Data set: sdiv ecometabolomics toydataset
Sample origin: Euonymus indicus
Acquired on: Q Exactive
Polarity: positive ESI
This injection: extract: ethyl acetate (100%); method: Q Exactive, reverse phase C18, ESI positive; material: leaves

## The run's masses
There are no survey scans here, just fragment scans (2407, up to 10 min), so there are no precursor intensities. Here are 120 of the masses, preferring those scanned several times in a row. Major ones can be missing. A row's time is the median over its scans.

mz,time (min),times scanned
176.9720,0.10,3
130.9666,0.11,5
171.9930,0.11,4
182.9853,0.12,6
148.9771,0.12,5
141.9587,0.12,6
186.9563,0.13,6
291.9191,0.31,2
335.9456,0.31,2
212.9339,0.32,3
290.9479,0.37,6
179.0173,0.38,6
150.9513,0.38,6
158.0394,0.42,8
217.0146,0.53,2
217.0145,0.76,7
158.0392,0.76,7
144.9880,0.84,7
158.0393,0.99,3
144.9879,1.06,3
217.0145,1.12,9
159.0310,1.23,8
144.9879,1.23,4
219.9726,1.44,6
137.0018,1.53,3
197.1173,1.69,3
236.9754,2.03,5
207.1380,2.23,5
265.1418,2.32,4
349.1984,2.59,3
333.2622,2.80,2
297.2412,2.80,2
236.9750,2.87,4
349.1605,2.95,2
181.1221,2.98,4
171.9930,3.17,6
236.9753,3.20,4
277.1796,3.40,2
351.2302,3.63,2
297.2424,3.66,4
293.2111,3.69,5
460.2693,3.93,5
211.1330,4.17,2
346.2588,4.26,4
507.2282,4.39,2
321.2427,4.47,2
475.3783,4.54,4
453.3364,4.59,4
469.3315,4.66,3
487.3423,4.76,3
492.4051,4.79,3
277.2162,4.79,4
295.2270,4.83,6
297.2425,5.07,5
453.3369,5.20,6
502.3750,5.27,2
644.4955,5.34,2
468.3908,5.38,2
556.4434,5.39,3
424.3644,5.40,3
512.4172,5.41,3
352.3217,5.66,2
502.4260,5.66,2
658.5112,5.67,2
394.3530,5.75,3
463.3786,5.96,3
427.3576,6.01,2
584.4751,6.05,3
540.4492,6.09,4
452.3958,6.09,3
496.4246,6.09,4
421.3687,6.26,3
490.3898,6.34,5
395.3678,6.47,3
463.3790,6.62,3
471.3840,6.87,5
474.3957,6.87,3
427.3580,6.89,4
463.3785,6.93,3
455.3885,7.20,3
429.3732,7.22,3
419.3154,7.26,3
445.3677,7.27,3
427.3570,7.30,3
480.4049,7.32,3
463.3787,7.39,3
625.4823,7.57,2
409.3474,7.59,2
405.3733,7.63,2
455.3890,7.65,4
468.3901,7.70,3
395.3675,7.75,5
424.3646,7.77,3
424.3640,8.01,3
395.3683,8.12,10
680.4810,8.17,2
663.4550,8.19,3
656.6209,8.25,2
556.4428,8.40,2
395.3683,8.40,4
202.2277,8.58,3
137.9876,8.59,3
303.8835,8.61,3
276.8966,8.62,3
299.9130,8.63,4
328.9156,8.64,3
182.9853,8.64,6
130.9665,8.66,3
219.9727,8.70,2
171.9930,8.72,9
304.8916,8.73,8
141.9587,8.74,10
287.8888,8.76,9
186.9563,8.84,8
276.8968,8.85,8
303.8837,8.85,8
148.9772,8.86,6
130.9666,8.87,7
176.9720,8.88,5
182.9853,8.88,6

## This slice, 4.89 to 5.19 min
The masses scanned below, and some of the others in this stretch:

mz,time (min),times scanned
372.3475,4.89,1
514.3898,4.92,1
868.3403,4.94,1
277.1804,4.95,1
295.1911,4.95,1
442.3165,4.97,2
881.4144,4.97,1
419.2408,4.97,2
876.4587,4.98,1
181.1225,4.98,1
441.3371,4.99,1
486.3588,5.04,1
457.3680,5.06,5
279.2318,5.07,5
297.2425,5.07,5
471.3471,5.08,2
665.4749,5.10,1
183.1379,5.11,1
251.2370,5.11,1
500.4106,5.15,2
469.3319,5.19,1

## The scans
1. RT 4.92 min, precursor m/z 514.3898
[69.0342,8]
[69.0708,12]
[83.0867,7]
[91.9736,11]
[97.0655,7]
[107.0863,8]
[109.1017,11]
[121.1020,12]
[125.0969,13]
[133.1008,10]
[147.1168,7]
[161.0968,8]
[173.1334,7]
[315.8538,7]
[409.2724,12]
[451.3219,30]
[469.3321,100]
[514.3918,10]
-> Ion formula probably C32H52NO4+.
Peaks:
69.0342: C4H5O+
69.0708: C5H9+
83.0867: C6H11+
97.0655: C6H9O+
107.0863: C8H11+
109.1017: C8H13+
121.1020: C9H13+
125.0969: C8H13O+
133.1008: C10H13+
147.1168: C11H15+
161.0968: C11H13O+
173.1334: C13H17+
451.3219: C30H43O3+
469.3321: C30H45O4+ loss of C2H7N
514.3918: C32H52NO4+ (precursor)

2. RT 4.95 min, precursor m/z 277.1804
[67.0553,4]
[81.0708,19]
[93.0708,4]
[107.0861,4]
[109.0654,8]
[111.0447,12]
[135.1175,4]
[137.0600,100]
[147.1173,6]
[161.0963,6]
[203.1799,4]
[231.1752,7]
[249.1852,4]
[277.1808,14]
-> Composition C17H25O3+; not identified further.
Peaks:
67.0553: C5H7+
81.0708: C6H9+ loss of C11H16O3
93.0708: C7H9+ loss of C10H16O3
107.0861: C8H11+ loss of C9H14O3
109.0654: C7H9O+ loss of C10H16O2
111.0447: C6H7O2+ loss of C11H18O
135.1175: C10H15+ loss of C7H10O3
137.0600: C8H9O2+ loss of C9H16O
147.1173: C11H15+ loss of C6H10O3
161.0963: C11H13O+ loss of C6H12O2
203.1799: C15H23+ loss of C2H2O3
231.1752: C16H23O+ loss of CH2O2
249.1852: C16H25O2+ loss of CO
277.1808: C17H25O3+ (precursor)

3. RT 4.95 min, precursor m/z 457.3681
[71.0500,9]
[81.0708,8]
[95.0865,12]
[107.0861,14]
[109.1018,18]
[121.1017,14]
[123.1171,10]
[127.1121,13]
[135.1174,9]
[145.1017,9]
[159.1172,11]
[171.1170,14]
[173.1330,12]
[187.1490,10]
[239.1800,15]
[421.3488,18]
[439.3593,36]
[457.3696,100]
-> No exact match. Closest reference: Panaxadiol, CC1(C)CCCC(C)(C2CCC3(C)C2C(O)CC2C4(C)CCC(O)C(C)(C)C4CCC23C)O1 ([M+H]+ 461.3989), shifted by -4.0313 (-H4). Formula C30H48O3, [M+H]+. Treat the relationship as a lead only.
Peaks:
71.0500: C4H7O+
81.0708: C6H9+
95.0865: C7H11+
107.0861: C8H11+
109.1018: C8H13+
121.1017: C9H13+
123.1171: C9H15+
127.1121: C8H15O+
135.1174: C10H15+
145.1017: C11H13+
159.1172: C12H15+
171.1170: C13H15+
173.1330: C13H17+
187.1490: C14H19+
421.3488: C30H45O+ loss of 2 H2O
439.3593: C30H47O2+ loss of H2O
457.3696: C30H49O3+ (precursor)

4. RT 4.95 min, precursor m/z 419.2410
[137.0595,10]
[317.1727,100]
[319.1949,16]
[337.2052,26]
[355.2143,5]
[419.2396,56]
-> C22H36NaO6+; most likely C22H36O6 as [M+Na]+. No structure assigned.
Peaks:
137.0595: C8H9O2+
317.1727: C17H26NaO4+ loss of C5H10O2
419.2396: C22H36NaO6+ (precursor)

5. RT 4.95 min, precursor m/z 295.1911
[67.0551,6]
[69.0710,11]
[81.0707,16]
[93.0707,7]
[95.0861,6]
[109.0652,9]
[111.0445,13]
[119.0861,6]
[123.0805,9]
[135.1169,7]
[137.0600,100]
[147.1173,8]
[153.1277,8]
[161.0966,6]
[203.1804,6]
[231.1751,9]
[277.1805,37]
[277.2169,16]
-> Composition C17H27O4+; not identified further.
Peaks:
67.0551: C5H7+
69.0710: C5H9+
81.0707: C6H9+
93.0707: C7H9+
95.0861: C7H11+
109.0652: C7H9O+ loss of C10H18O3
111.0445: C6H7O2+ loss of C11H20O2
119.0861: C9H11+ loss of C8H16O4
123.0805: C8H11O+ loss of C9H16O3
135.1169: C10H15+ loss of C7H12O4
137.0600: C8H9O2+ loss of C9H18O2
147.1173: C11H15+ loss of C6H12O4
153.1277: C10H17O+ loss of C7H10O3
161.0966: C11H13O+ loss of C6H14O3
203.1804: C15H23+ loss of C2H4O4
231.1751: C16H23O+ loss of CH2O2 + H2O
277.1805: C17H25O3+ loss of H2O

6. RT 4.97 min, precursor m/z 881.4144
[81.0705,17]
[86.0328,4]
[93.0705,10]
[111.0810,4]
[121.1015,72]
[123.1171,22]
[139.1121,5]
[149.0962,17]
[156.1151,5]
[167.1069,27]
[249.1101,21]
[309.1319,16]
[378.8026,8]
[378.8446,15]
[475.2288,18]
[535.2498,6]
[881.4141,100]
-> C42H66NaO18+; most likely C42H66O18 as [M+Na]+. No structure assigned.
Peaks:
81.0705: C6H9+
93.0705: C7H9+
111.0810: C7H11O+
121.1015: C9H13+
123.1171: C9H15+
139.1121: C9H15O+
149.0962: C10H13O+
167.1069: C10H15O2+
249.1101: C12H18NaO4+
309.1319: C14H22NaO6+
475.2288: C33H31O3+
881.4141: C42H66NaO18+ (precursor)

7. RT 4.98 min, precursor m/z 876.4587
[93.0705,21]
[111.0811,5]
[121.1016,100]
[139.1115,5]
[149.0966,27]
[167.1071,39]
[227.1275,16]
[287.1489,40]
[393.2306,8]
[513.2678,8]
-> Elutes with scan 6, and the two masses fit one molecule, C42H66O18, as [M+Na]+ there and [M+NH4]+ here. That would make the ion C42H70NO18+.
Peaks:
93.0705: C7H9+
111.0811: C7H11O+
121.1016: C9H13+
139.1115: C9H15O+
149.0966: C10H13O+
167.1071: C10H15O2+
287.1489: C14H23O6+

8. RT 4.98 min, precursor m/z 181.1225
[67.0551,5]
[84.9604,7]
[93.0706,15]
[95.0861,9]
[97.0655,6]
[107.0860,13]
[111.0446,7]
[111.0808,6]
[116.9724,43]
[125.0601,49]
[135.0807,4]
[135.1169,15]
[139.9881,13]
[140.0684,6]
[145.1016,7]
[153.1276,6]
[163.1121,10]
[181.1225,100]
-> C11H17O2+; most likely C11H16O2 as [M+H]+. No structure assigned.
Peaks:
67.0551: C5H7+ loss of C6H10O2
93.0706: C7H9+ loss of C4H8O2
95.0861: C7H11+ loss of C4H6O2
97.0655: C6H9O+ loss of C5H8O
107.0860: C8H11+ loss of C3H6O2
111.0446: C6H7O2+ loss of C5H10
111.0808: C7H11O+ loss of C4H6O
125.0601: C7H9O2+ loss of C4H8
135.0807: C9H11O+ loss of C2H6O
135.1169: C10H15+ loss of CH2O2
145.1016: C11H13+ loss of 2 H2O
153.1276: C10H17O+ loss of CO
163.1121: C11H15O+ loss of H2O
181.1225: C11H17O2+ (precursor)

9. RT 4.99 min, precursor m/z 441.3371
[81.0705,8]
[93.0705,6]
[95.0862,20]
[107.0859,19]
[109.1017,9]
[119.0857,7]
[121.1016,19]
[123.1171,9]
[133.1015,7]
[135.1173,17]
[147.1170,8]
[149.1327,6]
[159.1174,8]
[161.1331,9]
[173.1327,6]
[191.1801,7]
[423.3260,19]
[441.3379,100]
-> C29H45O3+; most likely C29H44O3 as [M+H]+. No structure assigned. This scan alone may not settle the call.
Peaks:
81.0705: C6H9+
93.0705: C7H9+
95.0862: C7H11+
107.0859: C8H11+
109.1017: C8H13+
119.0857: C9H11+
121.1016: C9H13+
123.1171: C9H15+
133.1015: C10H13+
135.1173: C10H15+
147.1170: C11H15+
149.1327: C11H17+
159.1174: C12H15+
161.1331: C12H17+
173.1327: C13H17+
191.1801: C14H23+
423.3260: C29H43O2+ loss of H2O
441.3379: C29H45O3+ (precursor)

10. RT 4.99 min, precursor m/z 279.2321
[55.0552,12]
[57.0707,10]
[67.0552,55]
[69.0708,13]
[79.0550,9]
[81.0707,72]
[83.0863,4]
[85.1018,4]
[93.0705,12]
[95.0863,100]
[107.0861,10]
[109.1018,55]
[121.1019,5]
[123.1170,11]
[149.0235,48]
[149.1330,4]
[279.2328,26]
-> Composition C18H31O2+; not identified further.
Peaks:
55.0552: C4H7+
57.0707: C4H9+
67.0552: C5H7+
69.0708: C5H9+
79.0550: C6H7+
81.0707: C6H9+ loss of C12H22O2
83.0863: C6H11+ loss of C12H20O2
85.1018: C6H13+ loss of C12H18O2
93.0705: C7H9+ loss of C11H22O2
95.0863: C7H11+ loss of C11H20O2
107.0861: C8H11+ loss of C10H20O2
109.1018: C8H13+ loss of C10H18O2
121.1019: C9H13+ loss of C9H18O2
123.1170: C9H15+ loss of C9H16O2
149.1330: C11H17+ loss of C7H14O2
279.2328: C18H31O2+ (precursor)

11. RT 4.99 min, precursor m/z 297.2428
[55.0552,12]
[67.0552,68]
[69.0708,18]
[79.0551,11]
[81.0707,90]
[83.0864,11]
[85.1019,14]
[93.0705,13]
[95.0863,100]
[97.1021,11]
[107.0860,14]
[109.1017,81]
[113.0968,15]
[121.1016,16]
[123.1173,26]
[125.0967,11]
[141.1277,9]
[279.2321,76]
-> Composition C18H33O3+; not identified further.
Peaks:
55.0552: C4H7+
67.0552: C5H7+
69.0708: C5H9+
79.0551: C6H7+
81.0707: C6H9+
83.0864: C6H11+
85.1019: C6H13+
93.0705: C7H9+
95.0863: C7H11+
97.1021: C7H13+
107.0860: C8H11+ loss of C10H22O3
109.1017: C8H13+ loss of C10H20O3
113.0968: C7H13O+ loss of C11H20O2
121.1016: C9H13+ loss of C9H20O3
123.1173: C9H15+ loss of C9H18O3
125.0967: C8H13O+ loss of C10H20O2
141.1277: C9H17O+ loss of C9H16O2
279.2321: C18H31O2+ loss of H2O

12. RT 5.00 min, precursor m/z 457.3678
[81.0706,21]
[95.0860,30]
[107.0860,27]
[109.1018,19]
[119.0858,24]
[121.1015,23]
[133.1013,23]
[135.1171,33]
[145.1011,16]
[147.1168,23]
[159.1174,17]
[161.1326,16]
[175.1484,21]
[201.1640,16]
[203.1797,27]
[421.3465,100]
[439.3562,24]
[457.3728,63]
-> Level 3: related to the [M+H-2H2O]+ ion of Protopanaxatriol, CC(C)=CCCC(C)(O)C1CCC2(C)C1C(O)CC1C3(C)CCC(O)C(C)(C)C3C(O)CC12C, with +O (+15.9949 Da). Ion formula C30H49O3+. The scaffold is a hypothesis.
Peaks:
81.0706: C6H9+
95.0860: C7H11+
107.0860: C8H11+
109.1018: C8H13+
119.0858: C9H11+
121.1015: C9H13+
133.1013: C10H13+
135.1171: C10H15+
145.1011: C11H13+
147.1168: C11H15+
159.1174: C12H15+
161.1326: C12H17+
175.1484: C13H19+
201.1640: C15H21+
203.1797: C15H23+
421.3465: C30H45O+ loss of 2 H2O
457.3728: C30H49O3+ (precursor)

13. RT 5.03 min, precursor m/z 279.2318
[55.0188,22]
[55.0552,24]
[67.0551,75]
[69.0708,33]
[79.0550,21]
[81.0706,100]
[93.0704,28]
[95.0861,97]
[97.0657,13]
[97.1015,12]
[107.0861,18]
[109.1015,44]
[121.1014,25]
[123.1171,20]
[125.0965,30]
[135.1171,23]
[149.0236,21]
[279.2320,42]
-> Composition C18H31O2+; not identified further.
Peaks:
55.0188: C3H3O+
55.0552: C4H7+
67.0551: C5H7+
69.0708: C5H9+
79.0550: C6H7+
81.0706: C6H9+ loss of C12H22O2
93.0704: C7H9+ loss of C11H22O2
95.0861: C7H11+ loss of C11H20O2
97.0657: C6H9O+ loss of C12H22O
97.1015: C7H13+ loss of C11H18O2
107.0861: C8H11+ loss of C10H20O2
109.1015: C8H13+ loss of C10H18O2
121.1014: C9H13+ loss of C9H18O2
123.1171: C9H15+ loss of C9H16O2
125.0965: C8H13O+ loss of C10H18O
135.1171: C10H15+ loss of C8H16O2
279.2320: C18H31O2+ (precursor)

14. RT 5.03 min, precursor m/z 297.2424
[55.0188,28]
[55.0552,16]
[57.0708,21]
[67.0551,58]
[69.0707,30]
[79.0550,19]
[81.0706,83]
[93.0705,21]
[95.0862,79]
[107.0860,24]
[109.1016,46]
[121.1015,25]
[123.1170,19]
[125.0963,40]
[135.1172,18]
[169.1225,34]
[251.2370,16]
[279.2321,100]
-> Composition C18H33O3+; not identified further.
Peaks:
55.0188: C3H3O+
55.0552: C4H7+
57.0708: C4H9+
67.0551: C5H7+
69.0707: C5H9+
79.0550: C6H7+
81.0706: C6H9+
93.0705: C7H9+
95.0862: C7H11+
107.0860: C8H11+ loss of C10H22O3
109.1016: C8H13+ loss of C10H20O3
121.1015: C9H13+ loss of C9H20O3
123.1170: C9H15+ loss of C9H18O3
125.0963: C8H13O+ loss of C10H20O2
135.1172: C10H15+ loss of C8H18O3
169.1225: C10H17O2+ loss of C8H16O
251.2370: C17H31O+ loss of CH2O2
279.2321: C18H31O2+ loss of H2O

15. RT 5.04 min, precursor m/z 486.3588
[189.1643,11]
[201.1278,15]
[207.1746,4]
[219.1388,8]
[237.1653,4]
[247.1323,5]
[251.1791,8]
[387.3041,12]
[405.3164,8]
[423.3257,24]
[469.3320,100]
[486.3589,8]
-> Ion formula probably C30H48NO4+.
Peaks:
189.1643: C14H21+
201.1278: C14H17O+
207.1746: C14H23O+
219.1388: C14H19O2+
237.1653: C18H21+
405.3164: C29H41O+
423.3257: C29H43O2+ loss of CH5NO2
469.3320: C30H45O4+ loss of NH3
486.3589: C30H48NO4+ (precursor)

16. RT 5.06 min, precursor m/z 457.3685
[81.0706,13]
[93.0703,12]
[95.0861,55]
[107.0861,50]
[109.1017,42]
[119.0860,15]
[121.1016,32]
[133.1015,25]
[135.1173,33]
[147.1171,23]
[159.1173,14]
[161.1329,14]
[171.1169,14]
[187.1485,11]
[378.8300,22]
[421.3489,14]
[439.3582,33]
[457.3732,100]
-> Level 3: related to the [M+H-2H2O]+ ion of Protopanaxatriol, CC(C)=CCCC(C)(O)C1CCC2(C)C1C(O)CC1C3(C)CCC(O)C(C)(C)C3C(O)CC12C, with +O (+15.9949 Da). Ion formula C30H49O3+. The scaffold is a hypothesis.
Peaks:
81.0706: C6H9+
93.0703: C7H9+
95.0861: C7H11+
107.0861: C8H11+
109.1017: C8H13+
119.0860: C9H11+
121.1016: C9H13+
133.1015: C10H13+
135.1173: C10H15+
147.1171: C11H15+
159.1173: C12H15+
161.1329: C12H17+
171.1169: C13H15+
187.1485: C14H19+
421.3489: C30H45O+ loss of 2 H2O
439.3582: C30H47O2+ loss of H2O
457.3732: C30H49O3+ (precursor)

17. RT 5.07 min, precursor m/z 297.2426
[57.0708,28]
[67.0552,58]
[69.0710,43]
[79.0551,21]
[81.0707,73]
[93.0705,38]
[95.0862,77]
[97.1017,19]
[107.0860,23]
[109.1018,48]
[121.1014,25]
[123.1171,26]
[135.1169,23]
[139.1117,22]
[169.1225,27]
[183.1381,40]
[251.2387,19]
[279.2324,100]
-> Composition C18H33O3+; not identified further.
Peaks:
57.0708: C4H9+
67.0552: C5H7+
69.0710: C5H9+
79.0551: C6H7+
81.0707: C6H9+
93.0705: C7H9+
95.0862: C7H11+
97.1017: C7H13+
107.0860: C8H11+ loss of C10H22O3
109.1018: C8H13+ loss of C10H20O3
121.1014: C9H13+ loss of C9H20O3
123.1171: C9H15+ loss of C9H18O3
135.1169: C10H15+ loss of C8H18O3
139.1117: C9H15O+ loss of C9H18O2
169.1225: C10H17O2+ loss of C8H16O
183.1381: C11H19O2+ loss of C7H14O
251.2387: C17H31O+ loss of CH2O2
279.2324: C18H31O2+ loss of H2O

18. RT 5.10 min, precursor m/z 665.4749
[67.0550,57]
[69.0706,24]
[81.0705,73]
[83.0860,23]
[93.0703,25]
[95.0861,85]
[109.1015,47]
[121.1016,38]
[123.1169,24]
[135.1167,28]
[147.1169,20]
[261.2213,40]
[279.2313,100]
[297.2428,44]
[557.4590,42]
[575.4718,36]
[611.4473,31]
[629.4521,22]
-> Small ions: 147.1169 C11H15+, 135.1167 C10H15+, 123.1169 C9H15+, 121.1016 C9H13+, 109.1015 C8H13+, 95.0861 C7H11+, 93.0703 C7H9+, 83.0860 C6H11+, 81.0705 C6H9+, 69.0706 C5H9+, 67.0550 C5H7+. Candidate ion formulas, none certain: C40H66NaO6+ 0.11. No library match.

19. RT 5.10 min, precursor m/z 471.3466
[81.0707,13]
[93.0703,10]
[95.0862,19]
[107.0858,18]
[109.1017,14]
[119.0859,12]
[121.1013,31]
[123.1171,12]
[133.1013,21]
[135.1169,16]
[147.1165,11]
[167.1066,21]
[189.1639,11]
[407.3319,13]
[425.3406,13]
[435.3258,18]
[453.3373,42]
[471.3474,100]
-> Tentative: enoxolone (C30H46O4, [M+H]+), CC1(C(=O)O)CCC2(C)CCC3(C)C(=CC(=O)C4C5(C)CCC(O)C(C)(C)C5CCC43C)C2C1, or a close isomer. The isomer CC1(C(=O)O)CCC2(C)CCC3(C)C(=C2C1)CC(=O)C1C2(C)CCC(O)C(C)(C)C2CCC13C fits about as well.
Peaks:
81.0707: C6H9+
93.0703: C7H9+
95.0862: C7H11+
107.0858: C8H11+
109.1017: C8H13+
119.0859: C9H11+
121.1013: C9H13+
123.1171: C9H15+
133.1013: C10H13+
135.1169: C10H15+
147.1165: C11H15+
189.1639: C14H21+
407.3319: C29H43O+ loss of CH2O2 + H2O
453.3373: C30H45O3+ loss of H2O
471.3474: C30H47O4+ (precursor)

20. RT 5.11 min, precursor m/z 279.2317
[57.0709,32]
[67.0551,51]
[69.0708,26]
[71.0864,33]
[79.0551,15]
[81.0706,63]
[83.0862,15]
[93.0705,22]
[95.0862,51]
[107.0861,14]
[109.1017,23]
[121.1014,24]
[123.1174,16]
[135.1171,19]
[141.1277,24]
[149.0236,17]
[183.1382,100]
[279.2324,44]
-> Composition C18H31O2+; not identified further.
Peaks:
57.0709: C4H9+
67.0551: C5H7+
69.0708: C5H9+
71.0864: C5H11+
79.0551: C6H7+
81.0706: C6H9+ loss of C12H22O2
83.0862: C6H11+ loss of C12H20O2
93.0705: C7H9+ loss of C11H22O2
95.0862: C7H11+ loss of C11H20O2
107.0861: C8H11+ loss of C10H20O2
109.1017: C8H13+ loss of C10H18O2
121.1014: C9H13+ loss of C9H18O2
123.1174: C9H15+ loss of C9H16O2
135.1171: C10H15+ loss of C8H16O2
141.1277: C9H17O+ loss of C9H14O
183.1382: C11H19O2+ loss of C7H12
279.2324: C18H31O2+ (precursor)

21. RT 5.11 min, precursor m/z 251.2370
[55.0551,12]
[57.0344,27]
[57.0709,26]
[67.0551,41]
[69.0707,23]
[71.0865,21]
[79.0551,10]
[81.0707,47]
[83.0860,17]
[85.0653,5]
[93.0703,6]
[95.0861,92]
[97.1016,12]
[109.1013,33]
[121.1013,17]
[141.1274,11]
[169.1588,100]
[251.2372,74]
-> C17H31O+; most likely C17H30O as [M+H]+. No structure assigned. Likely class: Organooxygen compounds.
Chance of each structure for C17H30O [M+H]+:
CCCCCCCCC(=O)C=CC1CCCCC1 (in silico), p=11%
other, p=89%
Peaks:
55.0551: C4H7+ loss of C13H24O
57.0344: C3H5O+ loss of C14H26
57.0709: C4H9+ loss of C13H22O
67.0551: C5H7+ loss of C12H24O
69.0707: C5H9+ loss of C12H22O
71.0865: C5H11+ loss of C12H20O
79.0551: C6H7+ loss of C11H24O
81.0707: C6H9+ loss of C11H22O
83.0860: C6H11+ loss of C11H20O
85.0653: C5H9O+ loss of C12H22
93.0703: C7H9+ loss of C10H22O
95.0861: C7H11+ loss of C10H20O
97.1016: C7H13+ loss of C10H18O
109.1013: C8H13+ loss of C9H18O
121.1013: C9H13+ loss of C8H18O
141.1274: C9H17O+ loss of C8H14
169.1588: C11H21O+ loss of C6H10
251.2372: C17H31O+ (precursor)

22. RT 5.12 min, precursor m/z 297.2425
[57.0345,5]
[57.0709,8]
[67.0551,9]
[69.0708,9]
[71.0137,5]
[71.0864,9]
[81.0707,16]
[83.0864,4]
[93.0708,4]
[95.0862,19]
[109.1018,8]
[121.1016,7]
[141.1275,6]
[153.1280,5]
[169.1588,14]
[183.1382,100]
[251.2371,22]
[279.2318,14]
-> Composition C18H33O3+; not identified further.
Peaks:
57.0345: C3H5O+
57.0709: C4H9+
67.0551: C5H7+
69.0708: C5H9+
71.0137: C3H3O2+
71.0864: C5H11+
81.0707: C6H9+
83.0864: C6H11+
93.0708: C7H9+
95.0862: C7H11+
109.1018: C8H13+ loss of C10H20O3
121.1016: C9H13+ loss of C9H20O3
141.1275: C9H17O+ loss of C9H16O2
153.1280: C10H17O+ loss of C8H16O2
169.1588: C11H21O+ loss of C7H12O2
183.1382: C11H19O2+ loss of C7H14O
251.2371: C17H31O+ loss of CH2O2
279.2318: C18H31O2+ loss of H2O

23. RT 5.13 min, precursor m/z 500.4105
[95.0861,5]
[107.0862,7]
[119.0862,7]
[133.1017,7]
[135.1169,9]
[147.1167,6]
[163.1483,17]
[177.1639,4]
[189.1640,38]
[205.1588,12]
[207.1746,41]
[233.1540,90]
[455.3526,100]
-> Ion formula probably C32H54NO3+. This scan alone may not settle the call.
Peaks:
95.0861: C7H11+
107.0862: C8H11+
119.0862: C9H11+
133.1017: C10H13+
135.1169: C10H15+
147.1167: C11H15+
163.1483: C12H19+
177.1639: C13H21+
189.1640: C14H21+
205.1588: C14H21O+
207.1746: C14H23O+
233.1540: C15H21O2+
455.3526: C30H47O3+ loss of C2H7N

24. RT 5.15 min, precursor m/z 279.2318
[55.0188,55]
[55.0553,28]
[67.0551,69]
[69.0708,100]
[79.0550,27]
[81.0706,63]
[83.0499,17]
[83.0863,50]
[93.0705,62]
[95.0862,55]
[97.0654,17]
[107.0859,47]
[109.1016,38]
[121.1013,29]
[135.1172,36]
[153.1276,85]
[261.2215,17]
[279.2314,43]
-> Composition C18H31O2+; not identified further. Likely class: Fatty Acyls.
Peaks:
55.0188: C3H3O+
55.0553: C4H7+
67.0551: C5H7+
69.0708: C5H9+
79.0550: C6H7+
81.0706: C6H9+ loss of C12H22O2
83.0499: C5H7O+ loss of C13H24O
83.0863: C6H11+ loss of C12H20O2
93.0705: C7H9+ loss of C11H22O2
95.0862: C7H11+ loss of C11H20O2
97.0654: C6H9O+ loss of C12H22O
107.0859: C8H11+ loss of C10H20O2
109.1016: C8H13+ loss of C10H18O2
121.1013: C9H13+ loss of C9H18O2
135.1172: C10H15+ loss of C8H16O2
153.1276: C10H17O+ loss of C8H14O
261.2215: C18H29O+ loss of H2O
279.2314: C18H31O2+ (precursor)

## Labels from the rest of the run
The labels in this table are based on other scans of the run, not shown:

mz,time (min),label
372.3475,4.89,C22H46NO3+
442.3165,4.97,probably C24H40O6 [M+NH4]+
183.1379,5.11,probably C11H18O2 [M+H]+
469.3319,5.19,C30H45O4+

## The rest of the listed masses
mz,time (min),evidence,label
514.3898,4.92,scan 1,tentatively C32H52NO4+
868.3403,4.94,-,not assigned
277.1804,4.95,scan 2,C17H25O3+
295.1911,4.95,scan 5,C17H27O4+
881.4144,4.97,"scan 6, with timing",probably [M+Na]+ of the molecule that gives 876.4587 (C42H66O18)
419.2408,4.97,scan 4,probably C22H36O6 [M+Na]+
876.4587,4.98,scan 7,probably C42H66O18 [M+NH4]+
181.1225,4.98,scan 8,probably C11H16O2 [M+H]+
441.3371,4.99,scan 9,probably C29H44O3 [M+H]+
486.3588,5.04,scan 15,tentatively C30H48NO4+
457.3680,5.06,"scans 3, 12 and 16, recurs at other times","probably C30H48O3 [M+H]+ (perhaps background, or a peak's tail)"
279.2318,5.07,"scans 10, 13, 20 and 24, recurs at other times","C18H31O2+ (perhaps background, or a peak's tail)"
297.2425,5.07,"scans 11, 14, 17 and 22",C18H33O3+
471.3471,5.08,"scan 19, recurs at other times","tentatively enoxolone or an isomer, C30H46O4 [M+H]+ (perhaps background, or a peak's tail)"
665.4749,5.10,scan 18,not assigned
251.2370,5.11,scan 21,probably C17H30O [M+H]+
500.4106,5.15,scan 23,tentatively C32H54NO3+

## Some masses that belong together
- At 4.98 min, 2 masses probably come from one molecule, C42H66O18: 876.4587 [M+NH4]+ and 881.4144 [M+Na]+.